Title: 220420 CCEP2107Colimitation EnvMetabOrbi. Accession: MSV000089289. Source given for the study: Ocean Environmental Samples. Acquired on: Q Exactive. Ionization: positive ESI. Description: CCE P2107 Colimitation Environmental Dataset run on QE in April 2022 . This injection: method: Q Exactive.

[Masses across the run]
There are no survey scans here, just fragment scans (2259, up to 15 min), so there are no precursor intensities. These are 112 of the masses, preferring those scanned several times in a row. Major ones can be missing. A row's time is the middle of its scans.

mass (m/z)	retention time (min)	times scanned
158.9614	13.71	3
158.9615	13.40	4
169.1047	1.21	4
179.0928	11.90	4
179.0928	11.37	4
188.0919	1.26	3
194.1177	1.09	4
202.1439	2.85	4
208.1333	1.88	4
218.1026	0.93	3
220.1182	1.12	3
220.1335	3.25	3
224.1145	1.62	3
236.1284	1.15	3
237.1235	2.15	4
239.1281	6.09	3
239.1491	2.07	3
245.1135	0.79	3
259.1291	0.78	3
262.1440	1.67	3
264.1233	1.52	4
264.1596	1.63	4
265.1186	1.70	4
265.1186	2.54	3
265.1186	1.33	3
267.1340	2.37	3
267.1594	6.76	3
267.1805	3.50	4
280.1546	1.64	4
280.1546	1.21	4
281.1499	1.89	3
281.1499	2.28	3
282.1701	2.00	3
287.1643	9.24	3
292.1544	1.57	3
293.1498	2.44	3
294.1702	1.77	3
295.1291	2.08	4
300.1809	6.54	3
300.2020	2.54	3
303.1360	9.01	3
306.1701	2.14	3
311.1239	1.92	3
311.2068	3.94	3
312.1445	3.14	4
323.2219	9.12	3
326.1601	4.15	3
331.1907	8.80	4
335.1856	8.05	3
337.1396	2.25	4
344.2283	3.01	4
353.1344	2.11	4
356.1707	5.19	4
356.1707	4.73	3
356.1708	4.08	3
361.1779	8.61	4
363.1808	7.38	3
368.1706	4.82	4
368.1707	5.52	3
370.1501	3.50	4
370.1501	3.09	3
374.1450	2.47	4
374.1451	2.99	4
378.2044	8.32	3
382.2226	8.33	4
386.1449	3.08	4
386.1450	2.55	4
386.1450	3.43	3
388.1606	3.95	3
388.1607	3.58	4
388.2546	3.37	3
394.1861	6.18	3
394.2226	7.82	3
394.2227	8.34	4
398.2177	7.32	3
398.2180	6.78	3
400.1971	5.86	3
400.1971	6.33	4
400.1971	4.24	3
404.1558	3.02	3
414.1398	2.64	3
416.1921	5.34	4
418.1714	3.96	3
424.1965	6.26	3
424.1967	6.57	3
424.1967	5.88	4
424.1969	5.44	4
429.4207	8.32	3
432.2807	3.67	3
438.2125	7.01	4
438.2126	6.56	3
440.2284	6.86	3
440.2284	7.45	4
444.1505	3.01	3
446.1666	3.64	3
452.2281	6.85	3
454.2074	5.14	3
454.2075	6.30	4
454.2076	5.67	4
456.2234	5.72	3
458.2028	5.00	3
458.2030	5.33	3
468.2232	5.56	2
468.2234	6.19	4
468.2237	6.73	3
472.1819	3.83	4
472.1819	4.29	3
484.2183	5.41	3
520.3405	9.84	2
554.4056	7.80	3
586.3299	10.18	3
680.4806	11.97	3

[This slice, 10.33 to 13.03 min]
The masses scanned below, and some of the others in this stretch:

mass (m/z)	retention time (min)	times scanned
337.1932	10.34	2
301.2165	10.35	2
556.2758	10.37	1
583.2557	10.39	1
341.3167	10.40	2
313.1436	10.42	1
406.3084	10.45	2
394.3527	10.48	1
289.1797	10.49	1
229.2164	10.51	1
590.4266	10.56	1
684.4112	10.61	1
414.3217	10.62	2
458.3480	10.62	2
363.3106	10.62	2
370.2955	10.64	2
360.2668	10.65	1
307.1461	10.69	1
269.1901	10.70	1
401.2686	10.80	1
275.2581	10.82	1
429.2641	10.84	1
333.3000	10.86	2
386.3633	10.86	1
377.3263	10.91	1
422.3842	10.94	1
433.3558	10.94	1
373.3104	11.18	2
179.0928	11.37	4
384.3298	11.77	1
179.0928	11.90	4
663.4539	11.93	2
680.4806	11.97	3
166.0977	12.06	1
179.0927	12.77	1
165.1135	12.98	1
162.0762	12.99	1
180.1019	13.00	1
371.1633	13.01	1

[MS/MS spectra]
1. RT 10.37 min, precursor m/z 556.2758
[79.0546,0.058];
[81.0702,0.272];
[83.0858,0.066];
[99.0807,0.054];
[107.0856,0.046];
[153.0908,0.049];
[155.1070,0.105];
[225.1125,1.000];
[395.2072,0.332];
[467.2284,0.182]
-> Ion C27H42NO11+, likely [M+NH4]+ of C27H38O11; structure open. Estimated probability 0.82. Class: Carboxylic acids and derivatives.
Chance of each structure for C27H38O11 [M+NH4]+: C=CC(=O)OCC(CC)(COCCC(=O)OCC(CC)(COC(=O)C=C)COC(=O)C=C)COC(=O)C=C 46%; C=CC(=O)OCCC(=O)OCC(CC)(COCC(CC)(COC(=O)C=C)COC(=O)C=C)COC(=O)C=C (in silico) 4%; other 50%
Peak formulas, by exact mass: 467.2284 C24H35O9+ (loss of C3H7NO2); 395.2072 C21H31O7+ (loss of C6H11NO4); 225.1125 C12H17O4+; 155.1070 C9H15O2+; 153.0908 C9H13O2+; 107.0856 C8H11+; 99.0807 C6H11O+; 83.0858 C6H11+; 81.0702 C6H9+; 79.0546 C6H7+

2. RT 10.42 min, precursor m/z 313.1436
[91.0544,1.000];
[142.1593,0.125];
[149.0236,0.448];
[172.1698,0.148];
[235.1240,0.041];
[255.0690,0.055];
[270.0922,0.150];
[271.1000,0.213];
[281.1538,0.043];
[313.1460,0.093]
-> Ion C19H21O4+, likely [M+H]+ of C19H20O4; structure open. Estimated probability 0.97. Class: Benzene and substituted derivatives.
Chance of each structure for C19H20O4 [M+H]+: Benzyl butyl phthalate, CCCCOC(=O)c1ccccc1C(=O)OCc1ccccc1 24%; Neopentyl glycol dibenzoate, CC(C)(COC(=O)c1ccccc1)COC(=O)c1ccccc1 10%; other 66%
Peak formulas, by exact mass: 313.1460 C19H21O4+ (precursor); 149.0236 C8H5O3+ (loss of C11H16O); 91.0544 C7H7+

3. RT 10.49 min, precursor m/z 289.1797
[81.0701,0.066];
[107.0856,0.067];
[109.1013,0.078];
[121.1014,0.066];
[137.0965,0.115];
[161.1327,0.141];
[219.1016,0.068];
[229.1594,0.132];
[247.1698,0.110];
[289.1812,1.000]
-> Ion C18H25O3+, likely [M+H]+ of C18H24O3; structure open. Estimated probability 0.77.
Peak formulas, by exact mass: 289.1812 C18H25O3+ (precursor); 247.1698 C16H23O2+ (loss of C2H2O); 229.1594 C16H21O+ (loss of C2H4O2); 219.1016 C13H15O3+ (loss of C5H10); 161.1327 C12H17+ (loss of C6H8O3); 137.0965 C9H13O+ (loss of C9H12O2); 121.1014 C9H13+ (loss of C9H12O3); 109.1013 C8H13+ (loss of C10H12O3); 107.0856 C8H11+ (loss of C10H14O3); 81.0701 C6H9+

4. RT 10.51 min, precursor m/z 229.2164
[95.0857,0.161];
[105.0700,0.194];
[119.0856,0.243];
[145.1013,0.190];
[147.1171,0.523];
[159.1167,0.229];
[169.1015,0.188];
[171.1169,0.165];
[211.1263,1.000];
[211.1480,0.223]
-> Ion formula C14H29O2+; adduct and structure open. A better scan would help confirm this.

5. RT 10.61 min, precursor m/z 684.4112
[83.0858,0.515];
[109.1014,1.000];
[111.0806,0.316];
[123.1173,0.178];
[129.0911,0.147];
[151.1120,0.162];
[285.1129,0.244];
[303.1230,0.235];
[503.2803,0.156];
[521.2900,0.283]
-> Ion C39H58NO9+, likely [M+NH4]+ of C39H54O9; structure open. Estimated probability 0.96.
Peak formulas, by exact mass: 521.2900 C32H41O6+ (loss of C7H17NO3); 303.1230 C17H19O5+; 285.1129 C17H17O4+; 151.1120 C10H15O+; 129.0911 C7H13O2+; 123.1173 C9H15+; 111.0806 C7H11O+; 109.1014 C8H13+; 83.0858 C6H11+

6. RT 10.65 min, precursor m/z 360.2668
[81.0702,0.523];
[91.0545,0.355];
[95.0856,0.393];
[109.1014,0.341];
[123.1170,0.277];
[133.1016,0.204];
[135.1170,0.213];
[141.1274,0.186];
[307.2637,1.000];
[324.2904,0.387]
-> Losses from the precursor: HCl to 324.2904. By mass alone: 141.1274 C9H17O+, 135.1170 C10H15+, 123.1170 C9H15+, 109.1014 C8H13+, 95.0856 C7H11+, 91.0545 C7H7+, 81.0702 C6H9+. Formula: undetermined. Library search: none.

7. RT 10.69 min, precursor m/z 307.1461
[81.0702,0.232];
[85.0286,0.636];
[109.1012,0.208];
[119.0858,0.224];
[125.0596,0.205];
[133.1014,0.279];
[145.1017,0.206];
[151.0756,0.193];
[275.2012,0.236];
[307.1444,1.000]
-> By mass alone: 151.0756 C9H11O2+, 125.0596 C7H9O2+, 119.0858 C9H11+, 109.1012 C8H13+, 85.0286 C4H5O2+, 81.0702 C6H9+. Formula: undetermined. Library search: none.

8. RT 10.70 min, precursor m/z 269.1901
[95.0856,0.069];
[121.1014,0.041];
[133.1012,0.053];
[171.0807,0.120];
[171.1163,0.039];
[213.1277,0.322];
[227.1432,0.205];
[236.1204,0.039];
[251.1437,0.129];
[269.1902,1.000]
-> Ion formula C19H25O+; adduct and structure open. Estimated probability 1.00.
Peak formulas, by exact mass: 269.1902 C19H25O+ (precursor); 227.1432 C16H19O+ (loss of C3H6); 213.1277 C15H17O+ (loss of C4H8); 171.1163 C13H15+ (loss of C6H10O); 171.0807 C12H11O+ (loss of C7H14); 121.1014 C9H13+ (loss of C10H12O); 95.0856 C7H11+ (loss of C12H14O)

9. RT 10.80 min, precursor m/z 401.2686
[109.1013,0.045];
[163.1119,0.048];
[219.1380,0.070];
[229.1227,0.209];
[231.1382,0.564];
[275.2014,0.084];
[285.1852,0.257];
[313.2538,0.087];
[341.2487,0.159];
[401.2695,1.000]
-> Ion formula C25H37O4+; adduct and structure open. Estimated probability 1.00.
Peak formulas, by exact mass: 401.2695 C25H37O4+ (precursor); 341.2487 C23H33O2+ (loss of C2H4O2); 313.2538 C22H33O+ (loss of C3H4O3); 285.1852 C19H25O2+ (loss of C6H12O2); 275.2014 C18H27O2+ (loss of C7H10O2); 231.1382 C15H19O2+ (loss of C10H18O2); 229.1227 C15H17O2+ (loss of C10H20O2); 219.1380 C14H19O2+ (loss of C11H18O2); 163.1119 C11H15O+; 109.1013 C8H13+

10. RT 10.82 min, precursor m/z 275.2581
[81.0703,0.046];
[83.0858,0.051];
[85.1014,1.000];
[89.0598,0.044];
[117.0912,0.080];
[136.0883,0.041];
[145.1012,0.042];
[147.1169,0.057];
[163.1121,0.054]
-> Ion C16H35O3+, likely [M+H]+ of C16H34O3; structure open. Estimated probability 0.96. Class: Organooxygen compounds.
Peak formulas, by exact mass: 117.0912 C6H13O2+ (loss of C10H22O); 85.1014 C6H13+ (loss of C10H22O3); 83.0858 C6H11+; 81.0703 C6H9+

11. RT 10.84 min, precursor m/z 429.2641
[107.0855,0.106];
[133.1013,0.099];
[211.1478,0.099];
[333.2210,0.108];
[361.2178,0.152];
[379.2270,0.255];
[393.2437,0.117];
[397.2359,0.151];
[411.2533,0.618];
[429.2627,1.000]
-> Ion formula C26H37O5+; adduct and structure open. Estimated probability 0.99.
Peak formulas, by exact mass: 429.2627 C26H37O5+ (precursor); 411.2533 C26H35O4+ (loss of H2O); 393.2437 C26H33O3+ (loss of 2 H2O); 379.2270 C25H31O3+; 333.2210 C24H29O+; 211.1478 C16H19+; 107.0855 C8H11+

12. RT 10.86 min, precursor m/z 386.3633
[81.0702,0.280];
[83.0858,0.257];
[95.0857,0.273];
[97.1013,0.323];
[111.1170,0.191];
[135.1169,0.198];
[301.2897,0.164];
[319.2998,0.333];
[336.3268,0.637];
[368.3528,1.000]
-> Ion C23H48NO3+, likely [M+H]+ of C23H47NO3; structure open. Estimated probability 0.87. Class: Fatty Acyls.
Peak formulas, by exact mass: 368.3528 C23H46NO2+ (loss of H2O); 336.3268 C22H42NO+; 319.2998 C22H39O+; 301.2897 C22H37+; 135.1169 C10H15+; 111.1170 C8H15+; 97.1013 C7H13+; 95.0857 C7H11+; 83.0858 C6H11+; 81.0702 C6H9+

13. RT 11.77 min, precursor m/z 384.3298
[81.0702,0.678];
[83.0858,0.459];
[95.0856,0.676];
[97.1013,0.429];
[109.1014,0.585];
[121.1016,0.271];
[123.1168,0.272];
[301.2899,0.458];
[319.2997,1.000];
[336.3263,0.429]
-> Ion C23H46NOS+, likely [M+H]+ of C23H45NOS; structure open. Estimated probability 0.85.
Peak formulas, by exact mass: 336.3263 C22H42NO+ (loss of CH4S); 319.2997 C22H39O+; 301.2899 C22H37+; 123.1168 C9H15+; 121.1016 C9H13+; 109.1014 C8H13+; 97.1013 C7H13+; 95.0856 C7H11+; 83.0858 C6H11+; 81.0702 C6H9+

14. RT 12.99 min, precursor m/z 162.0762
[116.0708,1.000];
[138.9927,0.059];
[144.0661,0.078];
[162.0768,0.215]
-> Ion C6H12NO4+, likely [M+H]+ of C6H11NO4; structure open. Estimated probability 0.88.
Peak formulas, by exact mass: 162.0768 C6H12NO4+ (precursor); 144.0661 C6H10NO3+ (loss of H2O); 116.0708 C5H10NO2+ (loss of CH2O2)

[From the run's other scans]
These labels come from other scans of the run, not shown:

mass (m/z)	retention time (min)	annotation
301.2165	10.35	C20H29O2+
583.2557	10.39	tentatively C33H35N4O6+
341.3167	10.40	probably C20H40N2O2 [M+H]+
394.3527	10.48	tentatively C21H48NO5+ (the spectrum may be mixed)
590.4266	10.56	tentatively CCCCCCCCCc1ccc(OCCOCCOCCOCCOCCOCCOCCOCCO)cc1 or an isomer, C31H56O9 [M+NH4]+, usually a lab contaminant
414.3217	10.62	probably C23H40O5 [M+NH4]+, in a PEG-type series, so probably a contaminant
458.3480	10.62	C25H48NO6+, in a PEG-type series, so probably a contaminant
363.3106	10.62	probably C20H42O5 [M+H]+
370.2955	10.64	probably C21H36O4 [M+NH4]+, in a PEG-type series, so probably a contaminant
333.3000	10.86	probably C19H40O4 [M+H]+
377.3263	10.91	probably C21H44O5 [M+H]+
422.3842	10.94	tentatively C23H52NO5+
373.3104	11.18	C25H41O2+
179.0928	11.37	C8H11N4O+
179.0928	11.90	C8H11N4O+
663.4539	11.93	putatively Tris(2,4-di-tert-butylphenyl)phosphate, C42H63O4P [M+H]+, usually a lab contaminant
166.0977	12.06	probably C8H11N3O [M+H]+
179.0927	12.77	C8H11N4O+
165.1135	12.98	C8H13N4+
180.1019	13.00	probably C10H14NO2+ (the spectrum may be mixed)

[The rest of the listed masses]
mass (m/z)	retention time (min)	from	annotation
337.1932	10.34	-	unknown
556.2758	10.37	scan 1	probably C27H38O11 [M+NH4]+
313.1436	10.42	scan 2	probably C19H20O4 [M+H]+
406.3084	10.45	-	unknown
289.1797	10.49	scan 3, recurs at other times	probably C18H24O3 [M+H]+ (perhaps background, or a peak's tail)
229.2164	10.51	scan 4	probably C14H29O2+
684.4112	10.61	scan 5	probably C39H54O9 [M+NH4]+
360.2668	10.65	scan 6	unknown
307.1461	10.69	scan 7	unknown
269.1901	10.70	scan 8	C19H25O+
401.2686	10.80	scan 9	C25H37O4+
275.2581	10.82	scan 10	probably C16H34O3 [M+H]+
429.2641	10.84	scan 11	C26H37O5+
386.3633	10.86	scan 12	probably C23H47NO3 [M+H]+
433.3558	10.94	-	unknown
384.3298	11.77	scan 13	probably C23H45NOS [M+H]+
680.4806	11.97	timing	probably [M+NH4]+ of the molecule that gives 663.4539 (putatively Tris(2,4-di-tert-butylphenyl)phosphate), usually a lab contaminant
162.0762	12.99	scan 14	probably C6H11NO4 [M+H]+
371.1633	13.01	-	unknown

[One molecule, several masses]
- At 11.93 min, 2 masses probably come from one molecule, putatively Tris(2,4-di-tert-butylphenyl)phosphate (C42H63O4P), usually a lab contaminant: 663.4539 [M+H]+ and 680.4806 [M+NH4]+.